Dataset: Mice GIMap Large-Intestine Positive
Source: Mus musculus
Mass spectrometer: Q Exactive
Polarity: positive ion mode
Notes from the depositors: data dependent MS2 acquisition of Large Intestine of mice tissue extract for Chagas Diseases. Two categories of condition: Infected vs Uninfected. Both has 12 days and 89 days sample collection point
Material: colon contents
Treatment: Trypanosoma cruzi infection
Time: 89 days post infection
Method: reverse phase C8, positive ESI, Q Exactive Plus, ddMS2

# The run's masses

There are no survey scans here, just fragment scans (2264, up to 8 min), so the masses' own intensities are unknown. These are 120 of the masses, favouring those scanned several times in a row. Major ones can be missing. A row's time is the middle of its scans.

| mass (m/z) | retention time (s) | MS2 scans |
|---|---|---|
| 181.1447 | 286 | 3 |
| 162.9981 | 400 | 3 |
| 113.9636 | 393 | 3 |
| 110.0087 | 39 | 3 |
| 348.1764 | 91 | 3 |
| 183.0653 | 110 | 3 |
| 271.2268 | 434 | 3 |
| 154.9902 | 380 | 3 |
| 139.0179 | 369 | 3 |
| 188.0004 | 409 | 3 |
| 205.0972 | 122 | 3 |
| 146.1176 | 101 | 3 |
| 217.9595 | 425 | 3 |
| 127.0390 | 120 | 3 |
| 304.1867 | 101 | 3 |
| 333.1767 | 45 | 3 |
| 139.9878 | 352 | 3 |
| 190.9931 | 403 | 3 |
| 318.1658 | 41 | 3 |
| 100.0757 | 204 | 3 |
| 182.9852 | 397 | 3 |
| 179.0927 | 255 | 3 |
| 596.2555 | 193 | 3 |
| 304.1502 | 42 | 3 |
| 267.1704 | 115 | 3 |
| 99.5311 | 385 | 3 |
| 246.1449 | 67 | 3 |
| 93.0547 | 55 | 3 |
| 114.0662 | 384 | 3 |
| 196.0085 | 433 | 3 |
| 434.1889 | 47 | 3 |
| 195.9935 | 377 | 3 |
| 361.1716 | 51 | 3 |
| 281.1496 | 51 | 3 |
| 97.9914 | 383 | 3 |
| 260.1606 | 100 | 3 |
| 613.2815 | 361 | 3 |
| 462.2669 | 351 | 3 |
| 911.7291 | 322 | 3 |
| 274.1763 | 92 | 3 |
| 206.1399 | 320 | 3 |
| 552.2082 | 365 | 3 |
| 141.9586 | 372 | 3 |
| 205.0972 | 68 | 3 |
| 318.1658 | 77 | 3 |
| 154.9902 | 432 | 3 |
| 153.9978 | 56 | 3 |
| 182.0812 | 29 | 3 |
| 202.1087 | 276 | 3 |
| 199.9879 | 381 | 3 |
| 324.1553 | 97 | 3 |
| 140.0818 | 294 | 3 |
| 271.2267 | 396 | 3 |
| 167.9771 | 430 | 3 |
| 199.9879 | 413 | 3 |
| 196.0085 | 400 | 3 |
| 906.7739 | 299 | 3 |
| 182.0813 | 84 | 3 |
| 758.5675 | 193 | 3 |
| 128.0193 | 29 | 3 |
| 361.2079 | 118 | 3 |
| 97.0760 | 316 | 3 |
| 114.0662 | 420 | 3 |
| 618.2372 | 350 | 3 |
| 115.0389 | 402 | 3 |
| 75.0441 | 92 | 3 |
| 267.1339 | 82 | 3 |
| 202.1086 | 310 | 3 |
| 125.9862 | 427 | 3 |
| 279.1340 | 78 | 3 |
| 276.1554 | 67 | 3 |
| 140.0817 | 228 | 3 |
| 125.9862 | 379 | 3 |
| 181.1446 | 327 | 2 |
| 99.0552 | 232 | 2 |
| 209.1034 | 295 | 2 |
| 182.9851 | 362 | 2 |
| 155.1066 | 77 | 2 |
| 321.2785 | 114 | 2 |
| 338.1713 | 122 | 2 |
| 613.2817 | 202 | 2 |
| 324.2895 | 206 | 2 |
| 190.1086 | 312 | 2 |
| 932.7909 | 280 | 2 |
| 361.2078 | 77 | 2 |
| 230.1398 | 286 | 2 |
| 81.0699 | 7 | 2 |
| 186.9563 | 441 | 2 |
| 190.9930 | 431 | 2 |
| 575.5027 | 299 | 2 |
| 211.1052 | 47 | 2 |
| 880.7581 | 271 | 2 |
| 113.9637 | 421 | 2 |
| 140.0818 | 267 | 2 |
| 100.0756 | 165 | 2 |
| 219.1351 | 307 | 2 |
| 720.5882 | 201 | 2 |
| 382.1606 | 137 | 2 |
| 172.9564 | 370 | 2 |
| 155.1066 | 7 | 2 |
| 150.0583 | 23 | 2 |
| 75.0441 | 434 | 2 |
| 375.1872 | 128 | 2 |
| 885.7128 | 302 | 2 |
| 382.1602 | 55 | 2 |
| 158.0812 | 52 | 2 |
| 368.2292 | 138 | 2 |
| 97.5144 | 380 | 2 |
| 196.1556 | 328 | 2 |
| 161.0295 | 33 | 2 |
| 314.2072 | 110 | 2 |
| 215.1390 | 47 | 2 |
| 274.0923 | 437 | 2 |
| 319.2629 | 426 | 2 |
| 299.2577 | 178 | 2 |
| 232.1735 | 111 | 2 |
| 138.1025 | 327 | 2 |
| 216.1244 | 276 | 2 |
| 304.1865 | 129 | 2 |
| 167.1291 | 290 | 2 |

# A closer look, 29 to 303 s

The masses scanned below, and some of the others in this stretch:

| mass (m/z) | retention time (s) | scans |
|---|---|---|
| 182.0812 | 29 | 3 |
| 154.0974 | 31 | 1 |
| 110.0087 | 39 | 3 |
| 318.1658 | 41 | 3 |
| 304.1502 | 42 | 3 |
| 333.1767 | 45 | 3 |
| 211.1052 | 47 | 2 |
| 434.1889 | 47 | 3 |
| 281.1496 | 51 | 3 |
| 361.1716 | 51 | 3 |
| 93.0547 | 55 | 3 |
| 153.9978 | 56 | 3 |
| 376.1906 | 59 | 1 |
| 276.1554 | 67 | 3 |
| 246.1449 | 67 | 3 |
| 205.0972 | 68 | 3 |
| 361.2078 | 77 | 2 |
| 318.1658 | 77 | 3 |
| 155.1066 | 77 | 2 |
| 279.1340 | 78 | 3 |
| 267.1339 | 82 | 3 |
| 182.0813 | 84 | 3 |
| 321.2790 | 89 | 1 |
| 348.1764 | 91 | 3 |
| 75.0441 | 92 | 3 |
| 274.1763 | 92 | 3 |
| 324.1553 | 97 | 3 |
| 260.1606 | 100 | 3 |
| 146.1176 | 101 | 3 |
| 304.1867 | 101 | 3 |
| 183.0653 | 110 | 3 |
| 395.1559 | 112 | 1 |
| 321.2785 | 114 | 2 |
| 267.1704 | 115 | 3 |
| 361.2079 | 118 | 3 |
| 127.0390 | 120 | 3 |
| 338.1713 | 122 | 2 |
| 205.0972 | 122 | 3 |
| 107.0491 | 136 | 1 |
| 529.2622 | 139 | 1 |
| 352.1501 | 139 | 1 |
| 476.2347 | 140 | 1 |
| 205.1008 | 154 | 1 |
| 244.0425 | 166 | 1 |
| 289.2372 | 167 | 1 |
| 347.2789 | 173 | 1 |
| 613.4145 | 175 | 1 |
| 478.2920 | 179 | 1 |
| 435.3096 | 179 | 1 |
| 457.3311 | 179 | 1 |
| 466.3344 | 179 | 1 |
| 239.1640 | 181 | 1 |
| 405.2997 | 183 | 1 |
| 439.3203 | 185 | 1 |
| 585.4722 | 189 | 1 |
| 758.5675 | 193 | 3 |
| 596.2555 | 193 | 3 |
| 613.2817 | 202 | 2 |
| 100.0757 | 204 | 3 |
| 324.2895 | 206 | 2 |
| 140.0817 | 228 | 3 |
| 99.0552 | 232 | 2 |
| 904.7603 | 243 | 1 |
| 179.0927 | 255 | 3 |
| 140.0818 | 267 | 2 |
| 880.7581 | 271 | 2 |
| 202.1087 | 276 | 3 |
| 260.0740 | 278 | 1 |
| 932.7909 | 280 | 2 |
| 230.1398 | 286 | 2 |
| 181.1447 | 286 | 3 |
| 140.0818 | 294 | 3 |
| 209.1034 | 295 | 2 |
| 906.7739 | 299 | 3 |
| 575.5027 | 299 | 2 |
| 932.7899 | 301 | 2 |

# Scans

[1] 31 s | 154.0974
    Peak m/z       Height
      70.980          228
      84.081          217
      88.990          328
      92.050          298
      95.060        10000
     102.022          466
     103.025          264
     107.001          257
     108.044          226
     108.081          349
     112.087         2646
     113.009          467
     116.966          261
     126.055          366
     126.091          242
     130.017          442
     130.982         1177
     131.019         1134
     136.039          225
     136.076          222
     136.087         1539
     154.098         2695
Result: C7H12N3O+; most likely C7H11N3O as [M+H]+. No structure assigned. This scan alone may not settle the call. Estimated probability 0.88.
Peaks: m/z 154.098 precursor; m/z 136.087 C7H10N3+ (loss of H2O); m/z 112.087 C5H10N3+ (loss of C2H2O); m/z 95.060 C5H7N2+ (loss of C2H5NO)

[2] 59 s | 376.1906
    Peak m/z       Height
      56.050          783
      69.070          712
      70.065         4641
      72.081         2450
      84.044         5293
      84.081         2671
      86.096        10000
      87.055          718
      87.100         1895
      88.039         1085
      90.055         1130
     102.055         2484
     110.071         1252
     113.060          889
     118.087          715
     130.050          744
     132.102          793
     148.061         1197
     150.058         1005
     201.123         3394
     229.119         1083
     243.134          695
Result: Tentatively Asn-Glu-Ile, CCC(C)C(NC(=O)C(CCC(=O)O)NC(=O)C(N)CC(N)=O)C(=O)O or a related isomer (C15H26N4O7, [M+H]+). What was isolated is the M+1 isotope of that ion. Estimated probability 0.51.

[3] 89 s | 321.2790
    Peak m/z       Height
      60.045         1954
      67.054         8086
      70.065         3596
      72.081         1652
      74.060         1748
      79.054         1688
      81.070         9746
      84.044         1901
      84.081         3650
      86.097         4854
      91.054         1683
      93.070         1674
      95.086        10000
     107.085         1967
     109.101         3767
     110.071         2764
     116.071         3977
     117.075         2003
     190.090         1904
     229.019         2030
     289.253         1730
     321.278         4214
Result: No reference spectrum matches. No confident formula. Precursor loses CH4O to 289.253. Fragments with one fitting formula: 116.071 C5H10NO2+, 110.071 C5H8N3+, 109.101 C8H13+, 107.085 C8H11+, 95.086 C7H11+, 93.070 C7H9+, 91.054 C7H7+, 86.097 C5H12N+, 84.081 C5H10N+, 84.044 C4H6NO+, 81.070 C6H9+, 79.054 C6H7+, 74.060 C3H8NO+, 72.081 C4H10N+, 70.065 C4H8N+, 67.054 C5H7+, 60.045 C2H6NO+. Commonly read as 110.071 (histidine immonium), 91.054 (benzyl or tropylium), 86.097 (leucine or isoleucine immonium), though other structures fit.

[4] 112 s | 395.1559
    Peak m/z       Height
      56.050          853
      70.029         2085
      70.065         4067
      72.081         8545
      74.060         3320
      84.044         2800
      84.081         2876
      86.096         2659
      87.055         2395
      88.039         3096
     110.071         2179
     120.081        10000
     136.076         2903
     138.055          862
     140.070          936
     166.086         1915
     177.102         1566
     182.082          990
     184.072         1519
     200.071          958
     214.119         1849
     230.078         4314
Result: Likely Asn-Asp-Phe, NC(=O)CC(N)C(=O)NC(CC(=O)O)C(=O)NC(Cc1ccccc1)C(=O)O or a close isomer (C17H22N4O7, [M+H]+). Estimated probability 0.71.
Peaks: m/z 230.078 C8H12N3O5+; m/z 214.119 C9H16N3O3+; m/z 200.071 C12H10NO2+; m/z 184.072 C7H10N3O3+; m/z 182.082 C9H12NO3+; m/z 177.102 C10H13N2O+; m/z 166.086 C9H12NO2+; m/z 140.070 C7H10NO2+; m/z 138.055 C7H8NO2+; m/z 136.076 C8H10NO+; m/z 120.081 C8H10N+; m/z 110.071 C5H8N3+; m/z 88.039 C3H6NO2+; m/z 87.055 C3H7N2O+; m/z 86.096 C5H12N+; m/z 84.081 C5H10N+; m/z 84.044 C4H6NO+; m/z 74.060 C3H8NO+; m/z 72.081 C4H10N+; m/z 70.065 C4H8N+; m/z 70.029 C3H4NO+; m/z 56.050 C3H6N+

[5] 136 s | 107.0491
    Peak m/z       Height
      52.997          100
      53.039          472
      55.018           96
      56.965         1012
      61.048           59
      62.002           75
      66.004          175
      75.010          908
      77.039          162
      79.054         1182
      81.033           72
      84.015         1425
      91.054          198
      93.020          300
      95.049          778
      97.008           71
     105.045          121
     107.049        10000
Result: Composition C7H7O+; not identified further.

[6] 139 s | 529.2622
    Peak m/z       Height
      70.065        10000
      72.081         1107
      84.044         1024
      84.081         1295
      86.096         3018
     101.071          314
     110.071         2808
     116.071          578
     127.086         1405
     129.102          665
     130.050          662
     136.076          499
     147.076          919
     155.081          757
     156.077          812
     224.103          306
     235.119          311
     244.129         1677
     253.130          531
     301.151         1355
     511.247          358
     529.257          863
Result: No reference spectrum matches. No confident formula. Fragments with one fitting formula: 156.077 C6H10N3O2+, 155.081 C7H11N2O2+, 147.076 C5H11N2O3+, 130.050 C5H8NO3+, 129.102 C6H13N2O+, 127.086 C6H11N2O+, 116.071 C5H10NO2+, 110.071 C5H8N3+, 86.096 C5H12N+, 84.081 C5H10N+, 84.044 C4H6NO+, 72.081 C4H10N+, 70.065 C4H8N+. Commonly read as 110.071 (histidine immonium), 86.096 (leucine or isoleucine immonium), 70.065 (proline immonium), though other structures fit.

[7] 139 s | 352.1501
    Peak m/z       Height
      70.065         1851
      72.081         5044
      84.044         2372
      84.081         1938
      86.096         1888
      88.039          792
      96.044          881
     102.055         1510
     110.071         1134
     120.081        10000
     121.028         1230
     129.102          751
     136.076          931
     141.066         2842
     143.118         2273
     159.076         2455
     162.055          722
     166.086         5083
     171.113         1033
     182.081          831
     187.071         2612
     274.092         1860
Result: Tentatively Ala-Asp-Phe, CC(N)C(=O)NC(CC(=O)O)C(=O)NC(Cc1ccccc1)C(=O)O or a related isomer (C16H21N3O6, [M+H]+). Estimated probability 0.63.
Peaks: m/z 187.071 C7H11N2O4+; m/z 182.081 C9H12NO3+; m/z 171.113 C8H15N2O2+; m/z 166.086 C9H12NO2+; m/z 162.055 C9H8NO2+; m/z 159.076 C6H11N2O3+; m/z 143.118 C7H15N2O+; m/z 141.066 C6H9N2O2+; m/z 136.076 C8H10NO+; m/z 129.102 C6H13N2O+; m/z 121.028 C7H5O2+; m/z 120.081 C8H10N+; m/z 110.071 C5H8N3+; m/z 102.055 C4H8NO2+; m/z 96.044 C5H6NO+; m/z 88.039 C3H6NO2+; m/z 86.096 C5H12N+; m/z 84.081 C5H10N+; m/z 84.044 C4H6NO+; m/z 72.081 C4H10N+; m/z 70.065 C4H8N+

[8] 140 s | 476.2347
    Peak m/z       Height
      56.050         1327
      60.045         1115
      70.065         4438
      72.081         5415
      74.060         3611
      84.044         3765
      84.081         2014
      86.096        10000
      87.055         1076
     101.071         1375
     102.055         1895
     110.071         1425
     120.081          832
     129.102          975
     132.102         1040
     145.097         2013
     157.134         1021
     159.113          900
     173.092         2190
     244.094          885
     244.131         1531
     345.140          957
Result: C19H34N5O9+; most likely C19H33N5O9 as [M+H]+. No structure assigned. Estimated probability 0.88.
Peaks: m/z 345.140 C13H21N4O7+; m/z 173.092 C7H13N2O3+; m/z 159.113 C7H15N2O2+; m/z 157.134 C8H17N2O+; m/z 145.097 C6H13N2O2+; m/z 132.102 C6H14NO2+; m/z 129.102 C6H13N2O+; m/z 120.081 C8H10N+; m/z 110.071 C5H8N3+; m/z 102.055 C4H8NO2+; m/z 101.071 C4H9N2O+; m/z 87.055 C3H7N2O+; m/z 86.096 C5H12N+; m/z 84.081 C5H10N+; m/z 84.044 C4H6NO+; m/z 74.060 C3H8NO+; m/z 72.081 C4H10N+; m/z 70.065 C4H8N+; m/z 60.045 C2H6NO+; m/z 56.050 C3H6N+

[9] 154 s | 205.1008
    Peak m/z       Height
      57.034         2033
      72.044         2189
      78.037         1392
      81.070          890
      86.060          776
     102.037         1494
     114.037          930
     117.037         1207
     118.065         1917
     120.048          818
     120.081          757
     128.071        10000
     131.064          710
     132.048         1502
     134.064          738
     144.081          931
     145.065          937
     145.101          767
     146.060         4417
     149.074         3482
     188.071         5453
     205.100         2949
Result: C8H17N2O2S+; most likely C8H16N2O2S as [M+H]+. No structure assigned. Estimated probability 0.71.
Peaks: m/z 205.100 precursor; m/z 149.074 C5H13N2OS+ (loss of C3H4O); m/z 134.064 C5H12NOS+ (loss of C3H5NO); m/z 132.048 C5H10NOS+ (loss of C3H7NO); m/z 131.064 C5H11N2S+ (loss of C3H6O2); m/z 128.071 C6H10NO2+ (loss of C2H7NS); m/z 120.081 C8H10N+; m/z 120.048 C4H10NOS+ (loss of C4H7NO); m/z 118.065 C8H8N+; m/z 117.037 C5H9OS+ (loss of C3H8N2O); m/z 114.037 C5H8NS+ (loss of C3H9NO2); m/z 102.037 C4H8NS+; m/z 86.060 C4H8NO+; m/z 81.070 C6H9+; m/z 78.037 C2H8NS+; m/z 72.044 C3H6NO+; m/z 57.034 C3H5O+
Possible structures for C8H16N2O2S [M+H]+ (probability): 0.15 CCC(=O)NCCC(=O)NCCS (in silico); 0.85 other

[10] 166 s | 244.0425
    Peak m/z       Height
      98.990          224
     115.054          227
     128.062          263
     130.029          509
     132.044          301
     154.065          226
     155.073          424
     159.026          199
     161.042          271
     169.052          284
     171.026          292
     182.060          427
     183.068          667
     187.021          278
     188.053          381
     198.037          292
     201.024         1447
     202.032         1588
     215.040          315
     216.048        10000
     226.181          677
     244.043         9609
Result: Composition C13H10NO2S+; not identified further. Estimated probability 0.99.
Peaks: m/z 244.043 precursor; m/z 216.048 C12H10NOS+ (loss of CO); m/z 202.032 C11H8NOS+ (loss of C2H2O); m/z 201.024 C11H7NOS+•; m/z 182.060 C12H8NO+ (loss of CH2OS)

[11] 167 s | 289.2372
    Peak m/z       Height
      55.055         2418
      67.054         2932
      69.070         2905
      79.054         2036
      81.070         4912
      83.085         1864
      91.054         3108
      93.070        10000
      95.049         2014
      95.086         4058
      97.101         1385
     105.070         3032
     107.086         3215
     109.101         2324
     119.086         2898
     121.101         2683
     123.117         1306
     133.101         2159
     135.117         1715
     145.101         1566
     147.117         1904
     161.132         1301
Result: C16H33O4+; most likely C16H32O4 as [M+H]+. No structure assigned. Estimated probability 0.96.
Peaks: m/z 147.117 C11H15+; m/z 145.101 C11H13+; m/z 135.117 C10H15+; m/z 133.101 C10H13+; m/z 123.117 C9H15+; m/z 121.101 C9H13+; m/z 119.086 C9H11+; m/z 109.101 C8H13+; m/z 107.086 C8H11+; m/z 105.070 C8H9+; m/z 97.101 C7H13+; m/z 95.086 C7H11+; m/z 95.049 C6H7O+; m/z 93.070 C7H9+; m/z 91.054 C7H7+; m/z 83.085 C6H11+; m/z 81.070 C6H9+; m/z 79.054 C6H7+; m/z 69.070 C5H9+; m/z 67.054 C5H7+; m/z 55.055 C4H7+

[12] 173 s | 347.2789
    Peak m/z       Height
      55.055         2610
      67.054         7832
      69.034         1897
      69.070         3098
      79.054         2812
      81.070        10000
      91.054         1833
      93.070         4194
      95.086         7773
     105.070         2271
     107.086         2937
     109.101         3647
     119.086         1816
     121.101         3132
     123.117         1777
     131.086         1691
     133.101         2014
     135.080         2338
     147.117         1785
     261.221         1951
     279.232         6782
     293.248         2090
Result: C19H39O5+; most likely C19H38O5 as [M+H]+. No structure assigned. Estimated probability 0.98. Class: Fatty Acyls.
Peaks: m/z 293.248 C19H33O2+ (loss of 3 H2O); m/z 279.232 C18H31O2+; m/z 261.221 C18H29O+; m/z 147.117 C11H15+; m/z 135.080 C9H11O+; m/z 133.101 C10H13+; m/z 131.086 C10H11+; m/z 123.117 C9H15+; m/z 121.101 C9H13+; m/z 119.086 C9H11+; m/z 109.101 C8H13+; m/z 107.086 C8H11+; m/z 105.070 C8H9+; m/z 95.086 C7H11+; m/z 93.070 C7H9+; m/z 91.054 C7H7+; m/z 81.070 C6H9+; m/z 79.054 C6H7+; m/z 69.070 C5H9+; m/z 69.034 C4H5O+; m/z 67.054 C5H7+; m/z 55.055 C4H7+

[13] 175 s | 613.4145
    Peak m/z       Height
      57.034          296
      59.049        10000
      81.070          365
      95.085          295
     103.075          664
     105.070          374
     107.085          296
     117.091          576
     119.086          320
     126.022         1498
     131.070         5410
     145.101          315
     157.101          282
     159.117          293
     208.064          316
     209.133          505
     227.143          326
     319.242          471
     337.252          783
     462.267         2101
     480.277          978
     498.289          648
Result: C30H61O12+; most likely C30H60O12 as [M+H]+. No structure assigned. Estimated probability 0.90.
Peaks: m/z 337.252 C24H33O+; m/z 319.242 C24H31+; m/z 209.133 C16H17+; m/z 131.070 C6H11O3+; m/z 117.091 C6H13O2+; m/z 103.075 C5H11O2+; m/z 59.049 C3H7O+
Possible structures for C30H60O12 [M+H]+ (probability): 0.16 CC(O)COC(C)COC(C)COC(C)COC(C)COC(C)COC(C)COC(C)COC(C)COCCC(=O)O; 0.08 CC(O)COC(C)COC(C)COC(C)COC(C)COC(C)COC(C)COC(C)COC(C)COC(C)C(=O)O (in silico); 0.76 other

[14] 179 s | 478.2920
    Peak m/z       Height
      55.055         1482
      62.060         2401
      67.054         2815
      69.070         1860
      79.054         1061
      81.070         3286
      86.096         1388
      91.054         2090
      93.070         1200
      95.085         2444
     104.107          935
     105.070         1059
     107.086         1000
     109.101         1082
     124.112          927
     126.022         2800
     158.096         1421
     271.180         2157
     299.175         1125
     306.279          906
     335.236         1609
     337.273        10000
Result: [M+H]+ of LPE 18:2, C23H44NO7P (rule-based lipid annotation). The chain is known only by its carbons and double bonds.
Peaks: m/z 337.273 C21H37O3+; m/z 306.279 C20H36NO+; m/z 158.096 C11H12N+; m/z 124.112 C8H14N+; m/z 109.101 C8H13+; m/z 107.086 C8H11+; m/z 105.070 C8H9+; m/z 95.085 C7H11+; m/z 93.070 C7H9+; m/z 91.054 C7H7+; m/z 81.070 C6H9+; m/z 79.054 C6H7+; m/z 69.070 C5H9+; m/z 67.054 C5H7+; m/z 62.060 C2H8NO+; m/z 55.055 C4H7+

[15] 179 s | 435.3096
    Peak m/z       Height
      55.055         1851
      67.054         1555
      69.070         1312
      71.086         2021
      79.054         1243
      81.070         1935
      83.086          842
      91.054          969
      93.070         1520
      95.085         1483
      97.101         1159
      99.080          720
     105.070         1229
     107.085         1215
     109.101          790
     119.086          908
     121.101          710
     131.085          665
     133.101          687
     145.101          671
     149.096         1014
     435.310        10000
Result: Tentative composition C26H43O5+. Estimated probability 0.82.
Peaks: m/z 435.310 precursor; m/z 149.096 C10H13O+; m/z 145.101 C11H13+; m/z 133.101 C10H13+; m/z 131.085 C10H11+; m/z 121.101 C9H13+; m/z 119.086 C9H11+; m/z 109.101 C8H13+; m/z 107.085 C8H11+; m/z 105.070 C8H9+; m/z 99.080 C6H11O+; m/z 97.101 C7H13+; m/z 95.085 C7H11+; m/z 93.070 C7H9+; m/z 91.054 C7H7+; m/z 83.086 C6H11+; m/z 81.070 C6H9+; m/z 79.054 C6H7+; m/z 71.086 C5H11+; m/z 69.070 C5H9+; m/z 67.054 C5H7+; m/z 55.055 C4H7+

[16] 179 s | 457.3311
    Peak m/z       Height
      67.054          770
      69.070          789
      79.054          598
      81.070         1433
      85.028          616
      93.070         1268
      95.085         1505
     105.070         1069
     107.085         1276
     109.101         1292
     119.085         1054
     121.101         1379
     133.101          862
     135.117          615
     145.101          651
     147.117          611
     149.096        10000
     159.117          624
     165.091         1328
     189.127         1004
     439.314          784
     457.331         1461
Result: Composition C29H45O4+; not identified further. Estimated probability 1.00. Class: Prenol lipids.
Peaks: m/z 457.331 precursor; m/z 189.127 C13H17O+; m/z 165.091 C10H13O2+; m/z 159.117 C12H15+; m/z 149.096 C10H13O+; m/z 147.117 C11H15+; m/z 145.101 C11H13+; m/z 135.117 C10H15+; m/z 133.101 C10H13+; m/z 121.101 C9H13+; m/z 119.085 C9H11+; m/z 109.101 C8H13+; m/z 107.085 C8H11+; m/z 105.070 C8H9+; m/z 95.085 C7H11+; m/z 93.070 C7H9+; m/z 85.028 C4H5O2+; m/z 81.070 C6H9+; m/z 79.054 C6H7+; m/z 69.070 C5H9+; m/z 67.054 C5H7+

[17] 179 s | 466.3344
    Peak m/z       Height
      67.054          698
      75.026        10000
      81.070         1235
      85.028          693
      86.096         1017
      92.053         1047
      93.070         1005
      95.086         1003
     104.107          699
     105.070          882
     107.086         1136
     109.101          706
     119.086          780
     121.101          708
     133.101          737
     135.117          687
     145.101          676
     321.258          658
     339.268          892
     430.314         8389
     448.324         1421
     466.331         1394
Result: C27H48NO3S+; most likely C27H47NO3S as [M+H]+. No structure assigned. Estimated probability 0.84. Class: Steroids and steroid derivatives.
Peaks: m/z 466.331 precursor; m/z 448.324 C27H46NO2S+ (loss of H2O); m/z 430.314 C27H44NOS+ (loss of 2 H2O); m/z 339.268 C24H35O+; m/z 321.258 C24H33+; m/z 145.101 C11H13+; m/z 135.117 C10H15+; m/z 133.101 C10H13+; m/z 121.101 C9H13+; m/z 119.086 C9H11+; m/z 109.101 C8H13+; m/z 107.086 C8H11+; m/z 105.070 C8H9+; m/z 104.107 C5H14NO+; m/z 95.086 C7H11+; m/z 93.070 C7H9+; m/z 92.053 C3H10NS+; m/z 86.096 C5H12N+; m/z 85.028 C4H5O2+; m/z 81.070 C6H9+; m/z 75.026 C3H7S+; m/z 67.054 C5H7+
Possible structures for C27H47NO3S [M+H]+ (probability): 0.16 CSCCNC(=O)CCC(C)C1CCC2C3CCC4CC(O)CCC4(C)C3CC(O)C12C; 0.11 CSCCNC(=O)CCC(C)C1CCC2C3C(O)CC4CC(O)CCC4(C)C3CCC12C; 0.03 CSCCNC(=O)CCC(C)C1CCC2C3CC(O)C4CC(O)CCC4(C)C3CCC12C (in silico); 0.70 other

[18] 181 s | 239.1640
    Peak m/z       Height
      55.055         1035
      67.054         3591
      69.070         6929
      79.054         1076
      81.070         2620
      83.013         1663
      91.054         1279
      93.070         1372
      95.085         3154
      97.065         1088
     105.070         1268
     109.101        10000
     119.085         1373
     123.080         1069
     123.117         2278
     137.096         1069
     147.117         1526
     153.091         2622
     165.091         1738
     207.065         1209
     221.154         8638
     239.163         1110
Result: Level 3: related to the [M+H-H2O]+ ion of 3-hydroxy-4-decenoic acid, CCCCCC=CC(O)CC(=O)O, with +C4H6O (+70.0419 Da). Ion formula C14H23O3+. The scaffold is a hypothesis.
Peaks: m/z 239.163 precursor; m/z 221.154 C14H21O2+ (loss of H2O); m/z 165.091 C10H13O2+ (loss of C4H10O); m/z 153.091 C9H13O2+ (loss of C5H10O); m/z 137.096 C9H13O+; m/z 123.117 C9H15+; m/z 123.080 C8H11O+; m/z 109.101 C8H13+; m/z 105.070 C8H9+; m/z 97.065 C6H9O+; m/z 95.085 C7H11+; m/z 93.070 C7H9+; m/z 91.054 C7H7+; m/z 81.070 C6H9+; m/z 79.054 C6H7+; m/z 69.070 C5H9+; m/z 67.054 C5H7+; m/z 55.055 C4H7+

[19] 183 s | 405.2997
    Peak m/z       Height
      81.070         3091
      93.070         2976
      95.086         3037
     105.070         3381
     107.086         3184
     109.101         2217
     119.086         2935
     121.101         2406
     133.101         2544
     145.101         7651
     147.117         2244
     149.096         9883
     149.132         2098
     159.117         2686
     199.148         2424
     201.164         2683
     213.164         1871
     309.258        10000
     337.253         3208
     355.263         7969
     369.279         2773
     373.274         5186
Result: Putatively methyl (3alpha)-3-hydroxy-12-oxocholan-24-oate (C25H40O4, [M+H]+): COC(=O)CCC(C)C1CCC2C3CCC4CC(O)CCC4(C)C3CC(=O)C12C. (Steroids and steroid derivatives).
Peaks: m/z 373.274 C24H37O3+ (loss of CH4O); m/z 369.279 C25H37O2+ (loss of 2 H2O); m/z 355.263 C24H35O2+; m/z 337.253 C24H33O+; m/z 309.258 C23H33+; m/z 213.164 C16H21+; m/z 201.164 C15H21+; m/z 199.148 C15H19+; m/z 159.117 C12H15+; m/z 149.132 C11H17+; m/z 147.117 C11H15+; m/z 145.101 C11H13+; m/z 133.101 C10H13+; m/z 121.101 C9H13+; m/z 119.086 C9H11+; m/z 109.101 C8H13+; m/z 107.086 C8H11+; m/z 105.070 C8H9+; m/z 95.086 C7H11+; m/z 93.070 C7H9+; m/z 81.070 C6H9+

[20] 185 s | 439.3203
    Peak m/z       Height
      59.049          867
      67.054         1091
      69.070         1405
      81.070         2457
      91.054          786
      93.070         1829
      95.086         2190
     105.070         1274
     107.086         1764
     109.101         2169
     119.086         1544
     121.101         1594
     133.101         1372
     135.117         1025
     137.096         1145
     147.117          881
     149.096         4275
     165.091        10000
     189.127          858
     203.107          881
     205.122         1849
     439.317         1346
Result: Composition C29H43O3+; not identified further. Estimated probability 1.00. Class: Prenol lipids.
Peaks: m/z 439.317 precursor; m/z 205.122 C13H17O2+; m/z 203.107 C13H15O2+; m/z 189.127 C13H17O+; m/z 165.091 C10H13O2+; m/z 149.096 C10H13O+; m/z 147.117 C11H15+; m/z 137.096 C9H13O+; m/z 135.117 C10H15+; m/z 133.101 C10H13+; m/z 121.101 C9H13+; m/z 119.086 C9H11+; m/z 109.101 C8H13+; m/z 107.086 C8H11+; m/z 105.070 C8H9+; m/z 95.086 C7H11+; m/z 93.070 C7H9+; m/z 91.054 C7H7+; m/z 81.070 C6H9+; m/z 69.070 C5H9+; m/z 67.054 C5H7+; m/z 59.049 C3H7O+

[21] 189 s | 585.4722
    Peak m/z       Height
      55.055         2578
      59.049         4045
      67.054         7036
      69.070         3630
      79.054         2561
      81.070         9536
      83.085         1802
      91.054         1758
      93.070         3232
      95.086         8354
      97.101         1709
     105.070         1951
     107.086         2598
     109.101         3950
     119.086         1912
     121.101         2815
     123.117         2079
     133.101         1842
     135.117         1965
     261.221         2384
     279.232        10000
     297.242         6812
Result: Ion C34H65O7+; neutral C34H64O7, RDBE 3; structure open.
Peaks: m/z 297.242 C18H33O3+; m/z 279.232 C18H31O2+; m/z 261.221 C18H29O+; m/z 135.117 C10H15+; m/z 133.101 C10H13+; m/z 123.117 C9H15+; m/z 121.101 C9H13+; m/z 119.086 C9H11+; m/z 109.101 C8H13+; m/z 107.086 C8H11+; m/z 105.070 C8H9+; m/z 97.101 C7H13+; m/z 95.086 C7H11+; m/z 93.070 C7H9+; m/z 91.054 C7H7+; m/z 83.085 C6H11+; m/z 81.070 C6H9+; m/z 79.054 C6H7+; m/z 69.070 C5H9+; m/z 67.054 C5H7+; m/z 59.049 C3H7O+; m/z 55.055 C4H7+

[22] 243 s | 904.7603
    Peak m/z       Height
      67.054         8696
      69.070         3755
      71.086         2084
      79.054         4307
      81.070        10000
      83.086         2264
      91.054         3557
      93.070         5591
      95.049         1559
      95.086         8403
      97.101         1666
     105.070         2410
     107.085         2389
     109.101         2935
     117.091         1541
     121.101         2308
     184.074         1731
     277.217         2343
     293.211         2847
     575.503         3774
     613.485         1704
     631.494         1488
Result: Tentative composition C55H102NO8+.
Peaks: m/z 631.494 C39H67O6+; m/z 575.503 C37H67O4+; m/z 293.211 C18H29O3+; m/z 277.217 C18H29O2+; m/z 121.101 C9H13+; m/z 117.091 C6H13O2+; m/z 109.101 C8H13+; m/z 107.085 C8H11+; m/z 105.070 C8H9+; m/z 97.101 C7H13+; m/z 95.086 C7H11+; m/z 95.049 C6H7O+; m/z 93.070 C7H9+; m/z 91.054 C7H7+; m/z 83.086 C6H11+; m/z 81.070 C6H9+; m/z 79.054 C6H7+; m/z 71.086 C5H11+; m/z 69.070 C5H9+; m/z 67.054 C5H7+

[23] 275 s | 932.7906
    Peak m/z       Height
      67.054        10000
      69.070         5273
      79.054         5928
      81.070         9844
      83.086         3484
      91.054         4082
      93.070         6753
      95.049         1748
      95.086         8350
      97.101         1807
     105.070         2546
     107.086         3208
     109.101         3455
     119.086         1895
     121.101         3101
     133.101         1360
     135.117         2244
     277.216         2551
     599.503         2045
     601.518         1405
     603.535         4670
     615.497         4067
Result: Tentative composition C57H106NO8+.
Peaks: m/z 615.497 C39H67O5+; m/z 603.535 C39H71O4+; m/z 601.518 C39H69O4+; m/z 599.503 C39H67O4+; m/z 277.216 C18H29O2+; m/z 135.117 C10H15+; m/z 133.101 C10H13+; m/z 121.101 C9H13+; m/z 119.086 C9H11+; m/z 109.101 C8H13+; m/z 107.086 C8H11+; m/z 105.070 C8H9+; m/z 97.101 C7H13+; m/z 95.086 C7H11+; m/z 95.049 C6H7O+; m/z 93.070 C7H9+; m/z 91.054 C7H7+; m/z 83.086 C6H11+; m/z 81.070 C6H9+; m/z 79.054 C6H7+; m/z 69.070 C5H9+; m/z 67.054 C5H7+

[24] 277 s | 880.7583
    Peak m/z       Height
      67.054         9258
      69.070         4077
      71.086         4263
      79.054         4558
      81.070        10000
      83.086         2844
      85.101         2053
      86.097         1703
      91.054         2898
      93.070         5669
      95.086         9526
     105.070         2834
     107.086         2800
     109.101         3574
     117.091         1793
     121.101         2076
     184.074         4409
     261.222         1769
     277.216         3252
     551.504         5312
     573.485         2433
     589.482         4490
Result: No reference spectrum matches. No confident formula. Fragments with one fitting formula: 121.101 C9H13+, 117.091 C6H13O2+, 109.101 C8H13+, 107.086 C8H11+, 105.070 C8H9+, 95.086 C7H11+, 93.070 C7H9+, 91.054 C7H7+, 86.097 C5H12N+, 85.101 C6H13+, 83.086 C6H11+, 81.070 C6H9+, 79.054 C6H7+, 71.086 C5H11+, 69.070 C5H9+, 67.054 C5H7+. Commonly read as 91.054 (benzyl or tropylium), though other structures fit.

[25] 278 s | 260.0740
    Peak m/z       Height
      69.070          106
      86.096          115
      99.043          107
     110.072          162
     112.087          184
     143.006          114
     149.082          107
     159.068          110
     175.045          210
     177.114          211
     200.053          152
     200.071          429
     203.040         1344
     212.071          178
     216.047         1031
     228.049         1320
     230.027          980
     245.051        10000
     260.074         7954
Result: C14H14NO2S+; most likely C14H13NO2S as [M+H]+. No structure assigned. Estimated probability 0.85.
Peaks: m/z 260.074 precursor; m/z 245.051 C13H11NO2S+•; m/z 230.027 C12H8NO2S+ (loss of C2H6); m/z 228.049 C13H10NOS+ (loss of CH4O); m/z 216.047 C12H10NOS+ (loss of C2H4O); m/z 203.040 C11H9NOS+•; m/z 200.071 C12H10NO2+ (loss of C2H4S)

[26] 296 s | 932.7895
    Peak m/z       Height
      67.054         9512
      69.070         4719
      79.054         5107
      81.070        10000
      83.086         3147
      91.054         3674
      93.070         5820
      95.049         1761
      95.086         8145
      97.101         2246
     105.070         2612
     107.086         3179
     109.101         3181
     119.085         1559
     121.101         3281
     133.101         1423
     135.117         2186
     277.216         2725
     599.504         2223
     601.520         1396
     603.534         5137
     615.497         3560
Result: Tentative composition C57H106NO8+.
Peaks: m/z 615.497 C39H67O5+; m/z 603.534 C39H71O4+; m/z 601.520 C39H69O4+; m/z 599.504 C39H67O4+; m/z 277.216 C18H29O2+; m/z 135.117 C10H15+; m/z 133.101 C10H13+; m/z 121.101 C9H13+; m/z 119.085 C9H11+; m/z 109.101 C8H13+; m/z 107.086 C8H11+; m/z 105.070 C8H9+; m/z 97.101 C7H13+; m/z 95.086 C7H11+; m/z 95.049 C6H7O+; m/z 93.070 C7H9+; m/z 91.054 C7H7+; m/z 83.086 C6H11+; m/z 81.070 C6H9+; m/z 79.054 C6H7+; m/z 69.070 C5H9+; m/z 67.054 C5H7+

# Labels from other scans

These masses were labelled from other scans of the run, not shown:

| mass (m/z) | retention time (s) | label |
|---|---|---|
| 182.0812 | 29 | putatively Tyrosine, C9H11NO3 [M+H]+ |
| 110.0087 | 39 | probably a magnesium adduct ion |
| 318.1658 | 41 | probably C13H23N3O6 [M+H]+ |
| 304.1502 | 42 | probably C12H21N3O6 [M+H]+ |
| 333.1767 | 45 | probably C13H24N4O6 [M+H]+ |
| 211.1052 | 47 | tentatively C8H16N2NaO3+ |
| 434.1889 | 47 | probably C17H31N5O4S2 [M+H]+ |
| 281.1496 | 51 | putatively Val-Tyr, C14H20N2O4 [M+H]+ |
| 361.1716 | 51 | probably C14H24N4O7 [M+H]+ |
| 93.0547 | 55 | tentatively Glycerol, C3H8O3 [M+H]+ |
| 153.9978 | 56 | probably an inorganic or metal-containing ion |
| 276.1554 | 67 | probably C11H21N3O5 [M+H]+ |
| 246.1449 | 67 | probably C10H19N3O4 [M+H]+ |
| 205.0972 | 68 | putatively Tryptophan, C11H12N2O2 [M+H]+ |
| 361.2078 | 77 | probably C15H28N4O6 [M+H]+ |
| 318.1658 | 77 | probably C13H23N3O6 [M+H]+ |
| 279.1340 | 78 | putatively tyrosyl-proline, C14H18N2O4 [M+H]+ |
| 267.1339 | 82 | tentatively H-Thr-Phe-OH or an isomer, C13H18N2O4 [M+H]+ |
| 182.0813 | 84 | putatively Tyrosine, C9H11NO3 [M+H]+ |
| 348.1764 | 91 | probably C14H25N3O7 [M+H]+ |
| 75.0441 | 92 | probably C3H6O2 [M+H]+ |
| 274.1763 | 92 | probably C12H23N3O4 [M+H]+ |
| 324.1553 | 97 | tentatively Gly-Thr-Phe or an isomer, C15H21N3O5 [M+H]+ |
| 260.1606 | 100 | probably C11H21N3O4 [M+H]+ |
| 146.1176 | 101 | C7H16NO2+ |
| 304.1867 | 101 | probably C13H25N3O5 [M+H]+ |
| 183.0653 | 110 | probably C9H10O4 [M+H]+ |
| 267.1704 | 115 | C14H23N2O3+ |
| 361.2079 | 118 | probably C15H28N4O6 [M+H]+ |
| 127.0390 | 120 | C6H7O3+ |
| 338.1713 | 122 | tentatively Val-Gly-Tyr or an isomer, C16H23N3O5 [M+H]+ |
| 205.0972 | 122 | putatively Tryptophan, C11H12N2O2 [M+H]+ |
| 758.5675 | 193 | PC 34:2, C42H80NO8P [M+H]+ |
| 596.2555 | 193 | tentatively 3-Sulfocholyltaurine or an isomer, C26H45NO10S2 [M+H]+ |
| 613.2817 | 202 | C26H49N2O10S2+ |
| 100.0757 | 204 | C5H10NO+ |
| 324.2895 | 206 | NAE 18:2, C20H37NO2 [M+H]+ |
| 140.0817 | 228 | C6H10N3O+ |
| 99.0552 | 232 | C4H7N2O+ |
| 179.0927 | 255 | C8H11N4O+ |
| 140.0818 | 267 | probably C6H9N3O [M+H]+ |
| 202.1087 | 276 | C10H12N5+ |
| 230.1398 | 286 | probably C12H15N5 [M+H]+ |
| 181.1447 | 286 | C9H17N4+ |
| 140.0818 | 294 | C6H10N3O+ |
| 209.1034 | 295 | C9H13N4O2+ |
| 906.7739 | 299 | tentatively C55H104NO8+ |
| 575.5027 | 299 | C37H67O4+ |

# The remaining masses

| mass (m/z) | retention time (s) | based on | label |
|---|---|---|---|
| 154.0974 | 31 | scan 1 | probably C7H11N3O [M+H]+ |
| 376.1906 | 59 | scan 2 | perhaps an isotope peak of C15H27N4O7+ |
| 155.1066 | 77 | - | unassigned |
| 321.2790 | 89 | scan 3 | unassigned |
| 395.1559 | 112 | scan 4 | likely Asn-Asp-Phe or an isomer, C17H22N4O7 [M+H]+ |
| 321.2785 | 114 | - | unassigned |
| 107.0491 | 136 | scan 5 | probably C7H7O+ |
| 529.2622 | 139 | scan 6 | unassigned |
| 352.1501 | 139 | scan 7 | tentatively Ala-Asp-Phe or an isomer, C16H21N3O6 [M+H]+ |
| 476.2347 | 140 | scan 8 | probably C19H33N5O9 [M+H]+ |
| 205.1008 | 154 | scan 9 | probably C8H16N2O2S [M+H]+ |
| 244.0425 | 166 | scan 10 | C13H10NO2S+ |
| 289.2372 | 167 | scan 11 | probably C16H32O4 [M+H]+ |
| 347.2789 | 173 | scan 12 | probably C19H38O5 [M+H]+ |
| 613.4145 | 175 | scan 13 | probably C30H60O12 [M+H]+ |
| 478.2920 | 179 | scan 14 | LPE 18:2, C23H44NO7P [M+H]+ |
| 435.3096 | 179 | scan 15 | tentatively C26H43O5+ |
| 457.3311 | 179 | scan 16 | C29H45O4+ |
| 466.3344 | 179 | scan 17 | probably C27H47NO3S [M+H]+ |
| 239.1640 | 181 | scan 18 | C14H23O3+ |
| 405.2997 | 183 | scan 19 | putatively methyl (3alpha)-3-hydroxy-12-oxocholan-24-oate, C25H40O4 [M+H]+ |
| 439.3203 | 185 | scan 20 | C29H43O3+ |
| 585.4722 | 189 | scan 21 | C34H65O7+ |
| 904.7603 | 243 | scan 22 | tentatively C55H102NO8+ |
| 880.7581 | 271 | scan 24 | unassigned |
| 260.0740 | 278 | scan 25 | probably C14H13NO2S [M+H]+ |
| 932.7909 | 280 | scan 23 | tentatively C57H106NO8+ |
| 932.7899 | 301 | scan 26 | tentatively C57H106NO8+ |